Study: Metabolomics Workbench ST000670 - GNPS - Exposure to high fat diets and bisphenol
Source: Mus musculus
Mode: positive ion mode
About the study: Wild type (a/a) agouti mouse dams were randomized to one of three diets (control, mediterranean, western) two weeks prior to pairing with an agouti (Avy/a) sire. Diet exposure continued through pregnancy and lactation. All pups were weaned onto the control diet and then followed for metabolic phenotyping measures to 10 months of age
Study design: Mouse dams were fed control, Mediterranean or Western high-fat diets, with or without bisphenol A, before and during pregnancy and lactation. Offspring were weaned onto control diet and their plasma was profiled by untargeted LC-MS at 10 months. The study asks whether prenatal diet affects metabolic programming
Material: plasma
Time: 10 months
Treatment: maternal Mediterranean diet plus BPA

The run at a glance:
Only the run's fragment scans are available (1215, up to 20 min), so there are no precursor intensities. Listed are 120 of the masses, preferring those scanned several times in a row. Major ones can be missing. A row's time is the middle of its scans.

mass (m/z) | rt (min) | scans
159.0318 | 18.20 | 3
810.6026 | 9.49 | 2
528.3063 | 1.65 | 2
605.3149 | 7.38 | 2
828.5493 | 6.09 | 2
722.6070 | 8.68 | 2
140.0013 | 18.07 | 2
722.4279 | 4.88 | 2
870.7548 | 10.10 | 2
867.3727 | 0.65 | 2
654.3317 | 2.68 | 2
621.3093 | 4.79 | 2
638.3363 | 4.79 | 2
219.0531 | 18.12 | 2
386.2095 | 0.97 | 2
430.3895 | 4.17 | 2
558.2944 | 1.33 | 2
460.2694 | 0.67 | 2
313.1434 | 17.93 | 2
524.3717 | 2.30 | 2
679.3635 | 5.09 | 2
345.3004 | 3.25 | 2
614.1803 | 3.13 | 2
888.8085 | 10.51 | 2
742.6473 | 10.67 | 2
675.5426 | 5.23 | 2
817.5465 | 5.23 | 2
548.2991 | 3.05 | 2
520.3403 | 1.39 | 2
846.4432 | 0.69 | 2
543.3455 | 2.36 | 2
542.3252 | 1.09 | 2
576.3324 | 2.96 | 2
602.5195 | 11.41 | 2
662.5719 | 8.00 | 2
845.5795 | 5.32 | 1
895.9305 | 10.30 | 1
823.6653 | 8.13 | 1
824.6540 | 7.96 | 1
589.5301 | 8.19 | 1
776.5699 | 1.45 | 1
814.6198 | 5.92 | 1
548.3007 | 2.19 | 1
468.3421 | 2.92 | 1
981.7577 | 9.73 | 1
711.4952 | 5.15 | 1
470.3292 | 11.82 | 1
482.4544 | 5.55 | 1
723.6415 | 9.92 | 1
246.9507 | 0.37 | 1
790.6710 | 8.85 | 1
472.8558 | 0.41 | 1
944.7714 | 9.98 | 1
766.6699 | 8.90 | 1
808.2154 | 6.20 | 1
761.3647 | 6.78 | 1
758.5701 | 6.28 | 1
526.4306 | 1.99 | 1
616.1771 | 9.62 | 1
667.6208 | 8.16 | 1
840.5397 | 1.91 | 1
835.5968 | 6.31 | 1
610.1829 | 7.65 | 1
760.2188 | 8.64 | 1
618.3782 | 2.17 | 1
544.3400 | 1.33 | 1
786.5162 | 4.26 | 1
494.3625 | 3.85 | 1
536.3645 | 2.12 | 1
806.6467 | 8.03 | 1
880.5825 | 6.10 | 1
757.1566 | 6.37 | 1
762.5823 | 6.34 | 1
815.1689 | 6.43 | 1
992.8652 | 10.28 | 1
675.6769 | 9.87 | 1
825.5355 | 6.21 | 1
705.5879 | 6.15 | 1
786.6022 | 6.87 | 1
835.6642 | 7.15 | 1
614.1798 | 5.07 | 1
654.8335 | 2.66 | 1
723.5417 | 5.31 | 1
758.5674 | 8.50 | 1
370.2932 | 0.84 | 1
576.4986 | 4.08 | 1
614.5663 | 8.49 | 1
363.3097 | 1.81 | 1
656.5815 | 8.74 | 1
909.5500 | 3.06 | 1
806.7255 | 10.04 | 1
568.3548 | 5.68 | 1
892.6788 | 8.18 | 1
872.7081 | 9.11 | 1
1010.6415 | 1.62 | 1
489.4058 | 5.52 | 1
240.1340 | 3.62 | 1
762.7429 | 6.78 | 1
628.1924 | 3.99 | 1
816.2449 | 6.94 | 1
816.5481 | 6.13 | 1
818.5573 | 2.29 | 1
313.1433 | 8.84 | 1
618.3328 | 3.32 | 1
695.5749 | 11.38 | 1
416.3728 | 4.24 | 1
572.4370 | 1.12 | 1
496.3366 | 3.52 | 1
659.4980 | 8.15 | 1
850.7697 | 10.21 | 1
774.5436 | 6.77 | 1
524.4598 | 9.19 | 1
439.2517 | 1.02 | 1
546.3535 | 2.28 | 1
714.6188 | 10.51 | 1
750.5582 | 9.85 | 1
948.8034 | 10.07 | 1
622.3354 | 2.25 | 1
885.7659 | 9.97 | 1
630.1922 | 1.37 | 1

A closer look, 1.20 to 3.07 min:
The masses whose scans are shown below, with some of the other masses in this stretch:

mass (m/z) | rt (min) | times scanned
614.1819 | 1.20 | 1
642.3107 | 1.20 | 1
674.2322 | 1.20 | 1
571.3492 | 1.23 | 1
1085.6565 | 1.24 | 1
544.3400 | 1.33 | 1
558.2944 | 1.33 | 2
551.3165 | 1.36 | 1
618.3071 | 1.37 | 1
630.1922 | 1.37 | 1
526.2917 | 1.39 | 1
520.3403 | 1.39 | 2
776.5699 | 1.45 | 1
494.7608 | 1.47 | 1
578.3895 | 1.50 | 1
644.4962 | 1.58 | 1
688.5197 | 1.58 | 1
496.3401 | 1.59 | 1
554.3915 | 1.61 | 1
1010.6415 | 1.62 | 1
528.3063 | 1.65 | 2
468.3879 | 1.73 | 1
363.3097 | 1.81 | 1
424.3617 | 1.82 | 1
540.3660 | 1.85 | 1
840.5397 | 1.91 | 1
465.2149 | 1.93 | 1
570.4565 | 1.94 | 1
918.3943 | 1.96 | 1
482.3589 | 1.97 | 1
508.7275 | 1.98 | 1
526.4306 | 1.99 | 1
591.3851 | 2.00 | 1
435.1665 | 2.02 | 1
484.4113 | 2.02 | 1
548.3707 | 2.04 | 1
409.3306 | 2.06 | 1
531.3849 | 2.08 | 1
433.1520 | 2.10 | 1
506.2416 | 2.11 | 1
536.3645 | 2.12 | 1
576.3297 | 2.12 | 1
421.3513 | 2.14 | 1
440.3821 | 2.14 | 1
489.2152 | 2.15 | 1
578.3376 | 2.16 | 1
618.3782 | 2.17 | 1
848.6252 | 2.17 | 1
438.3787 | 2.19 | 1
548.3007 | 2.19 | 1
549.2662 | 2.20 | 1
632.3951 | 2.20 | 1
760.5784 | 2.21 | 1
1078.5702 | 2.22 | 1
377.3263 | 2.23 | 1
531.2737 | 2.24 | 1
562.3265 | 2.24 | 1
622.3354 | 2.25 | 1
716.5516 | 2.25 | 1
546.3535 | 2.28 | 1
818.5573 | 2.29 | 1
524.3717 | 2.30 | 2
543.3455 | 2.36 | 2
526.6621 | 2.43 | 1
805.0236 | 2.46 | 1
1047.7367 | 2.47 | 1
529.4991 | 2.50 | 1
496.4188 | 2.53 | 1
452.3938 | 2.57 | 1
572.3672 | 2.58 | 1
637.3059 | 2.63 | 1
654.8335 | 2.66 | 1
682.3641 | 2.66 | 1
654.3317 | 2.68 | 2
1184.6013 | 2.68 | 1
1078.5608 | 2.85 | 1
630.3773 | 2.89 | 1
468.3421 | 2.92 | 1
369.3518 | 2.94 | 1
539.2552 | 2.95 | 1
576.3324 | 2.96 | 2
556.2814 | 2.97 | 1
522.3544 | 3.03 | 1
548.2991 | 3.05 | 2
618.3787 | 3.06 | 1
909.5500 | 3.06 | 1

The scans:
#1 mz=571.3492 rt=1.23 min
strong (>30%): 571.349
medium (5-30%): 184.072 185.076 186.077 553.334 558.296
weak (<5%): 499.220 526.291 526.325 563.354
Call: Mass differences fit CH3NO to 526.325, C2H7N to 526.291. No formula scored well. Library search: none.

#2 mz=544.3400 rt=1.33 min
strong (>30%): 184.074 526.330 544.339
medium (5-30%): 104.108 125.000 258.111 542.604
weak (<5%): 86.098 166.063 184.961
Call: Level 3: LPC 20:4 | C28H50NO7P | [M+H]+.
Annotated peaks: 544.339 precursor; 526.330 C28H49NO6P+ (loss of H2O); 184.074 C5H15NO4P+; 125.000 C2H6O4P+; 104.108 C5H14NO+

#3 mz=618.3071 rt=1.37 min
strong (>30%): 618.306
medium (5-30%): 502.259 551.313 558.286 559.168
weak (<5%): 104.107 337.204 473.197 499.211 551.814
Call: Mass differences fit C2H4O2 to 558.286. Low-mass fragments fit 104.107 C5H14NO+. No formula scored well. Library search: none.

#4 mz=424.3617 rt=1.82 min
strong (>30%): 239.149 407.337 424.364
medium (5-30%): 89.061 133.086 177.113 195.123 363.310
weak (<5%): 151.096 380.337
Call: Likely Laureth-5, CCCCCCCCCCCCOCCOCCOCCOCCOCCO or a close isomer (C22H46O6, [M+NH4]+). Class: Organooxygen compounds.
Annotated peaks: 424.364 precursor; 407.337 C22H47O6+ (loss of NH3); 363.310 C20H43O5+ (loss of C2H7NO); 239.149 C10H23O6+; 195.123 C8H19O5+

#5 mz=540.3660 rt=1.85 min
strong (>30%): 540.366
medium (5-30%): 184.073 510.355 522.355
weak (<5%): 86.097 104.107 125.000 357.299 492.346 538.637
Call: Tentatively the lipid LPC 18:0;O (C26H54NO8P, [M+H]+).
Annotated peaks: 540.366 precursor; 522.355 C26H53NO7P+ (loss of H2O); 510.355 C25H53NO7P+ (loss of CH2O); 492.346 C25H51NO6P+ (loss of CH4O2); 184.073 C5H15NO4P+; 125.000 C2H6O4P+; 104.107 C5H14NO+

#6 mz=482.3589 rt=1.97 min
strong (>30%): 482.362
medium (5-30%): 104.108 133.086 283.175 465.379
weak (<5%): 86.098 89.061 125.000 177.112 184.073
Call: Best ion formula, uncertain: C24H53NO6P+.

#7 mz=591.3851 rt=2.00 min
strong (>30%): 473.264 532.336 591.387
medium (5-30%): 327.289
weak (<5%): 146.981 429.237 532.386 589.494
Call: Best ion formula, uncertain: C29H60KO9+. Another ion of the same compound would help confirm this.

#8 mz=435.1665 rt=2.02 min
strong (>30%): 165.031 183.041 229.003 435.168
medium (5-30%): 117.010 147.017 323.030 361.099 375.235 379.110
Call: Likely formula C19H32O7P2 ([M+H]+, ion C19H33O7P2+).
Annotated peaks: 435.168 precursor; 379.110 C15H25O7P2+ (loss of C4H8); 361.099 C15H23O6P2+ (loss of C4H10O); 229.003 C5H11O6P2+; 165.031 C5H10O4P+
Structure candidates for C19H32O7P2 [M+H]+, most likely first: CC(C)(C)c1ccc(OP2OCC(CO)(COP(O)O)CO2)c(C(C)(C)C)c1 (in silico) (18%); other (82%)

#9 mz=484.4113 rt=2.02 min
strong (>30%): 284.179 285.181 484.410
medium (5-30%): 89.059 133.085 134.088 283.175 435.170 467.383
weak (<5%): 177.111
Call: Mass differences fit NH3 to 467.383. Low-mass fragments fit 89.059 C4H9O2+. No formula scored well. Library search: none.

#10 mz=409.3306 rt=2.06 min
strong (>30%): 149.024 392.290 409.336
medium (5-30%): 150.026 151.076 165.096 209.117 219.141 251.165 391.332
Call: No formula scored well. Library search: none.

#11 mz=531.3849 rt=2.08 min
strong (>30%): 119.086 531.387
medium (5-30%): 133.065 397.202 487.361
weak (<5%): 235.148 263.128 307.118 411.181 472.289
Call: Likely formula C27H56O8 ([M+Na]+, ion C27H56NaO8+). Another ion of the same compound would help confirm this.
Annotated peaks: 531.387 precursor; 133.065 C9H9O+; 119.086 C9H11+

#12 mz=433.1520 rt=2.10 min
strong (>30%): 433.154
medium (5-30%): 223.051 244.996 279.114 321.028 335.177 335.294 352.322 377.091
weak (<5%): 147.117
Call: Mass differences fit C4H8 to 377.091, H3PO4 to 335.177. Low-mass fragments fit 147.117 C11H15+. No formula scored well. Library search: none.

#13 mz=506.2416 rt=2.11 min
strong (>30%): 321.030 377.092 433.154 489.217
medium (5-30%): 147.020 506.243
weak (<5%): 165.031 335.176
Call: Likely formula C23H38O7P2 ([M+NH4]+, ion C23H42NO7P2+).
Annotated peaks: 506.243 precursor; 489.217 C23H39O7P2+ (loss of NH3); 433.154 C19H31O7P2+ (loss of C4H11N); 377.092 C15H23O7P2+; 321.030 C11H15O7P2+; 147.020 C5H8O3P+
Structure candidates for C23H38O7P2 [M+NH4]+, most likely first: CC(C)(C)c1cc(C(C)(C)C)c(OP2OCC3(CO2)COP(=O)(O)OC3)c(C(C)(C)C)c1 (in silico) (18%); other (82%)

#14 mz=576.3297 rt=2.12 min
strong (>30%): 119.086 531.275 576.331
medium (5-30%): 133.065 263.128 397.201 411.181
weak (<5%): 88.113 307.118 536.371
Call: Mass differences fit C2H7N to 531.275. Low-mass fragments fit 119.086 C9H11+, 88.113 C5H14N+. Formula candidates: C28H51NO9P+, score 0.34. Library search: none.

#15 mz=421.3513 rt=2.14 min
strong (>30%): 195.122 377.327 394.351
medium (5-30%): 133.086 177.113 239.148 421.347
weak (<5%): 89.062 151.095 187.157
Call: Likely formula C23H48O6 ([M+H]+, ion C23H49O6+).
Annotated peaks: 377.327 C21H45O5+ (loss of C2H4O); 239.148 C10H23O6+; 195.122 C8H19O5+
Structure candidates for C23H48O6 [M+H]+, most likely first: 2-[2-[2-[2-(2-tridecoxyethoxy)ethoxy]ethoxy]ethoxy]ethanol, CCCCCCCCCCCCCOCCOCCOCCOCCOCCO (50%); CC(C)CCCCCCCCCCOCCOCCOCCOCCOCCO (6%); other (44%)

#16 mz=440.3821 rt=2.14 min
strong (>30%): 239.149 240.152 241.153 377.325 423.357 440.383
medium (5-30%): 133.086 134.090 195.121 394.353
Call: Mass differences fit NH3 to 423.357. No formula scored well. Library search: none.

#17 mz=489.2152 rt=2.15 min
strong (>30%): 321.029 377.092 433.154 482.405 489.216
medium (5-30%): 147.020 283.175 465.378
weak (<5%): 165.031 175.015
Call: Comes out with scan 13, and together they fit one molecule, C23H38O7P2, as [M+NH4]+ there and [M+H]+ here. The ion is then C23H39O7P2+.
Annotated peaks: 489.216 precursor; 433.154 C19H31O7P2+ (loss of C4H8); 377.092 C15H23O7P2+; 321.029 C11H15O7P2+; 165.031 C5H10O4P+; 147.020 C5H8O3P+

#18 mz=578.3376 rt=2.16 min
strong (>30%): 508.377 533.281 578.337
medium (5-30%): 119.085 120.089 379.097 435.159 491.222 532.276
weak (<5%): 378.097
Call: Mass differences fit C2H7N to 533.281. Low-mass fragments fit 119.085 C9H11+. No formula scored well. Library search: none.

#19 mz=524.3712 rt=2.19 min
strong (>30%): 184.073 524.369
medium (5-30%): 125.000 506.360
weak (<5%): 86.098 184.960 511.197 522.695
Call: Composition C26H55NO7P+; not identified further. Class: Glycerophospholipids.
Annotated peaks: 524.369 precursor; 506.360 C26H53NO6P+ (loss of H2O); 184.073 C5H15NO4P+; 125.000 C2H6O4P+

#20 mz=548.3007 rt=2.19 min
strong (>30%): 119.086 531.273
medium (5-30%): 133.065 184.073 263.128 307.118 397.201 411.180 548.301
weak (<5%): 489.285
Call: Likely formula C33H38O6 ([M+NH4]+, ion C33H42NO6+).
Annotated peaks: 548.301 precursor; 531.273 C33H39O6+ (loss of NH3); 411.180 C24H27O6+; 397.201 C24H29O5+; 307.118 C16H19O6+; 263.128 C15H19O4+; 133.065 C9H9O+; 119.086 C9H11+

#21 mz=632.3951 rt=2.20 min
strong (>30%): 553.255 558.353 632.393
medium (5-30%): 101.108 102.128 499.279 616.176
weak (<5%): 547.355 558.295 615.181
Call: Low-mass fragments fit 102.128 C6H16N+, 101.108 C5H13N2+. No formula scored well. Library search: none.

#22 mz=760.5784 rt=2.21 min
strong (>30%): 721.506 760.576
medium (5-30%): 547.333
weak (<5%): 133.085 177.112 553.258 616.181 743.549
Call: Best ion formula, uncertain: C38H82NO13+. The call may need more than this one scan.

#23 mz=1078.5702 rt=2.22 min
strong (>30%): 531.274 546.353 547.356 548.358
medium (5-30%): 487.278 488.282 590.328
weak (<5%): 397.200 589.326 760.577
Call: Appears at about the same time as scan 20, and the two masses fit one molecule, C33H38O6, as [M+NH4]+ there and [2M+NH4]+ here. The ion is then C66H80NO12+.

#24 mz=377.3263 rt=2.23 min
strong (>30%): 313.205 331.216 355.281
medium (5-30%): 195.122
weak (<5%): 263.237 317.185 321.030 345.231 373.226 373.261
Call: Best ion formula, uncertain: C21H45O5+. This scan alone may not settle the call. Some main peaks are unassigned, so the spectrum may be mixed.

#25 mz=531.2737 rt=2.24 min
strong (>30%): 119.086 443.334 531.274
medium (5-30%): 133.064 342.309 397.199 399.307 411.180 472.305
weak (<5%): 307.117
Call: Elutes with scan 20, and together they fit one molecule, C33H38O6, as [M+NH4]+ there and [M+H]+ here. The ion is then C33H39O6+.
Annotated peaks: 531.274 precursor; 411.180 C24H27O6+; 399.307 C30H39+; 397.199 C24H29O5+; 307.117 C16H19O6+; 133.064 C9H9O+; 119.086 C9H11+

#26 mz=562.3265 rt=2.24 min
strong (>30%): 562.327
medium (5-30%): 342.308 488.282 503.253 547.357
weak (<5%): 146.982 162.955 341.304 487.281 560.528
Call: Tentatively the lipid LPC 18:0 (C26H54NO7P, [M+K]+).

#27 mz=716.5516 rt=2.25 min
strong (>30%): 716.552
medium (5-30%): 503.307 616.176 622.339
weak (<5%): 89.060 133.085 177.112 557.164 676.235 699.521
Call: Likely formula C36H74O12 ([M+NH4]+, ion C36H78NO12+). Class: Organooxygen compounds.
Annotated peaks: 716.552 precursor; 699.521 C36H75O12+ (loss of NH3); 503.307 C22H47O12+; 177.112 C8H17O4+; 133.085 C6H13O3+; 89.060 C4H9O2+
Structure candidates for C36H74O12 [M+NH4]+, most likely first: CCCCCCCCCCCCCCOCCOCCOCCOCCOCCOCCOCCOCCOCCOCCOCCO (46%); other (54%)

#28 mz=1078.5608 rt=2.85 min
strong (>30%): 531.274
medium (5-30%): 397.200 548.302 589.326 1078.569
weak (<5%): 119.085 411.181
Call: Best ion formula, uncertain: C66H80NO12+. Another ion of the same compound would help confirm this. Some main peaks are unassigned, so the spectrum may be mixed.

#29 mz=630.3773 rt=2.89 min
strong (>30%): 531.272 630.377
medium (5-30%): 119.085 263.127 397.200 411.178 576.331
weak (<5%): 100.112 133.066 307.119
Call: Low-mass fragments fit 119.085 C9H11+. Formula candidates: C32H57NO9P+, score 0.31; C39H52NO6+, score 0.09. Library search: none.

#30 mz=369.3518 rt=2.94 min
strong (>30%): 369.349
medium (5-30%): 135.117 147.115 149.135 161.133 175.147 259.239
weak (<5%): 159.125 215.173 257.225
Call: Best ion formula, uncertain: C27H45+. This scan alone may not settle the call.

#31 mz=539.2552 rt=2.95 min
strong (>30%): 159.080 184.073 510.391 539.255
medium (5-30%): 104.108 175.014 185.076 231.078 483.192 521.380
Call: Mass differences fit C4H8 to 483.192. Low-mass fragments fit 104.108 C5H14NO+. No formula scored well. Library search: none.

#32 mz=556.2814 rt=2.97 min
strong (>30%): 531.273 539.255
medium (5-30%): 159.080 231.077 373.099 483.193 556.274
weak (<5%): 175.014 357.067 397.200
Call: Mass differences fit NH3 to 539.255. Formula candidates: C30H42N3O5S+, score 0.11. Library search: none.

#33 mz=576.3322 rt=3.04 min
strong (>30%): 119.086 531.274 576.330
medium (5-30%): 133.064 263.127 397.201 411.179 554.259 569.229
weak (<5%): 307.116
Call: Mass differences fit C2H7N to 531.274. Low-mass fragments fit 119.086 C9H11+. Formula candidates: C35H46NO6+, score 0.20; C28H51NO9P+, score 0.12. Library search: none.

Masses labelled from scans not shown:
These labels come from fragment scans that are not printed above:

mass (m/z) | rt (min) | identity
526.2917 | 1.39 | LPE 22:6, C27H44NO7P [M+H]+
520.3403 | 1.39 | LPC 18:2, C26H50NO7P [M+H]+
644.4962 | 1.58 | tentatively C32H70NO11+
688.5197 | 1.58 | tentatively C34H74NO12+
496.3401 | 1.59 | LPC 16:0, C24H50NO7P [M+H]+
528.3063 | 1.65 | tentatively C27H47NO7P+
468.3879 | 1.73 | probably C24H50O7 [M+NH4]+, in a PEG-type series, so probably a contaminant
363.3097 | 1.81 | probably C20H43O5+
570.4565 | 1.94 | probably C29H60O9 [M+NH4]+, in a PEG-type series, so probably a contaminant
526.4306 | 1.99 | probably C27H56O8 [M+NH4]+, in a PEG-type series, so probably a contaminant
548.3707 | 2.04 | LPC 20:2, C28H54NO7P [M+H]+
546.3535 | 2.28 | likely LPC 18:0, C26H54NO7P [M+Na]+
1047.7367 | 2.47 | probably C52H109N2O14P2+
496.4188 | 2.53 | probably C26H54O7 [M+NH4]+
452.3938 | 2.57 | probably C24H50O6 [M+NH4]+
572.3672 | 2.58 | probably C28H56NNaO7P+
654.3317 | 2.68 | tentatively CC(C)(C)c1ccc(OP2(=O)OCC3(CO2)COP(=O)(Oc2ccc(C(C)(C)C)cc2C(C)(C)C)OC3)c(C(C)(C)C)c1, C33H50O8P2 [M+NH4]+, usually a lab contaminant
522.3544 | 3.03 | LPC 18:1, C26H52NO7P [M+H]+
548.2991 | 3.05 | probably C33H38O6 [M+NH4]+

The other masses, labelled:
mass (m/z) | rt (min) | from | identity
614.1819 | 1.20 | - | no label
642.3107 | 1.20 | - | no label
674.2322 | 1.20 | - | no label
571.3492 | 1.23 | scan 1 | no label
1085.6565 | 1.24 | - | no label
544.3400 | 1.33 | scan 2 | LPC 20:4, C28H50NO7P [M+H]+
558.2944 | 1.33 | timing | probably [M+K]+ of the molecule that gives 520.3403 (LPC 18:2)
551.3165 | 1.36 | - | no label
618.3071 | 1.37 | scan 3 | no label
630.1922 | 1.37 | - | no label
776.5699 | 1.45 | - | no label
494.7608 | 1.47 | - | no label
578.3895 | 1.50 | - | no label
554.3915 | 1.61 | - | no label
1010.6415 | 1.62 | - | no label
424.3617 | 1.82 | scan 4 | likely Laureth-5 or an isomer, C22H46O6 [M+NH4]+, usually a lab contaminant
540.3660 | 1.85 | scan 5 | tentatively LPC 18:0;O, C26H54NO8P [M+H]+
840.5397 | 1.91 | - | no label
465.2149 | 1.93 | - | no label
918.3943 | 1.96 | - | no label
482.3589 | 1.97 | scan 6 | tentatively C24H53NO6P+
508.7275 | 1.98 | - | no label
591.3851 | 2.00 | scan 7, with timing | probably [M+K]+ of the molecule that gives 570.4565 (C29H60O9), in a PEG-type series, so probably a contaminant
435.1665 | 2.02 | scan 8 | probably C19H32O7P2 [M+H]+
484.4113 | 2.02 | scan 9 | no label
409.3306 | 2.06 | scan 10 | no label
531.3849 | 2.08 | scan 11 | probably C27H56O8 [M+Na]+
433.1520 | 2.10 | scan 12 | no label
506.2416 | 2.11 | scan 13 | probably C23H38O7P2 [M+NH4]+
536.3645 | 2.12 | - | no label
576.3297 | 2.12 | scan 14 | no label
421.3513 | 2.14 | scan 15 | probably C23H48O6 [M+H]+
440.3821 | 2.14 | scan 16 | no label
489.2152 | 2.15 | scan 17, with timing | probably [M+H]+ of the molecule that gives 506.2416 (C23H38O7P2)
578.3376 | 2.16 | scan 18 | no label
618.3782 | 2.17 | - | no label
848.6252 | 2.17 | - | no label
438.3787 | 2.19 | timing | probably [M+NH4]+ of the molecule that gives 421.3513 (C23H48O6)
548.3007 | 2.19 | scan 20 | probably C33H38O6 [M+NH4]+
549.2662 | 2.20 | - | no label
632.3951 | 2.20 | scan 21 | no label
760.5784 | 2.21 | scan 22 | tentatively C38H82NO13+
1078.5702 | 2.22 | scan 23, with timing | probably [2M+NH4]+ of the molecule that gives 548.3007 (C33H38O6)
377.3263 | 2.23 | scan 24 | tentatively C21H45O5+ (the spectrum may be mixed)
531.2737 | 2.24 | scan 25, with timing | probably [M+H]+ of the molecule that gives 548.3007 (C33H38O6)
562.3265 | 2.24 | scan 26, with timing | probably [M+K]+ of the molecule that gives 546.3535 (likely LPC 18:0)
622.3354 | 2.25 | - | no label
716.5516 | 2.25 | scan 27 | probably C36H74O12 [M+NH4]+
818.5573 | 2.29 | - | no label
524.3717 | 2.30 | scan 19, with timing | probably [M+H]+ of the molecule that gives 546.3535 (likely LPC 18:0)
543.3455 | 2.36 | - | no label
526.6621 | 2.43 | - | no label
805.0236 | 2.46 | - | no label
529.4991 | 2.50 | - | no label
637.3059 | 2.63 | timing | probably [M+H]+ of the molecule that gives 654.3317 (C33H50O8P2), usually a lab contaminant
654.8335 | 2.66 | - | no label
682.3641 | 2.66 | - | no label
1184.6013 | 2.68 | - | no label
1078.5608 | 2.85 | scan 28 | tentatively C66H80NO12+ (the spectrum may be mixed)
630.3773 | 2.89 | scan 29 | no label
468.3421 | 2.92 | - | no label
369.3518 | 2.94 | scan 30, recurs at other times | tentatively C27H45+ (perhaps background, or a peak's tail)
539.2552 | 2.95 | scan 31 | no label
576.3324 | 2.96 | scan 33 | no label
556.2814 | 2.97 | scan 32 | no label
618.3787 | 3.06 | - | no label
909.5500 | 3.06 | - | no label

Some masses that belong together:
- At 1.39 min, 2 masses probably come from one molecule, LPC 18:2 (C26H50NO7P): 520.3403 [M+H]+ and 558.2944 [M+K]+.
- At 1.94 min, 2 masses probably come from one molecule, C29H60O9, in a PEG-type series, so probably a contaminant: 570.4565 [M+NH4]+ and 591.3851 [M+K]+.
- At 2.11 min, 2 masses probably come from one molecule, C23H38O7P2: 506.2416 [M+NH4]+ and 489.2152 [M+H]+.
- At 2.14 min, 2 masses probably come from one molecule, C23H48O6: 421.3513 [M+H]+ and 438.3787 [M+NH4]+.
- At 2.19 min, 3 masses probably come from one molecule, C33H38O6: 548.3007 [M+NH4]+, 531.2737 [M+H]+ and 1078.5702 [2M+NH4]+.
- At 2.28 min, 3 masses probably come from one molecule, likely LPC 18:0 (C26H54NO7P): 546.3535 [M+Na]+, 524.3717 [M+H]+ and 562.3265 [M+K]+.
- At 2.68 min, 2 masses probably come from one molecule, tentatively CC(C)(C)c1ccc(OP2(=O)OCC3(CO2)COP(=O)(Oc2ccc(C(C)(C)C)cc2C(C)(C)C)OC3)c(C(C)(C)C)c1 (C33H50O8P2), usually a lab contaminant: 654.3317 [M+NH4]+ and 637.3059 [M+H]+.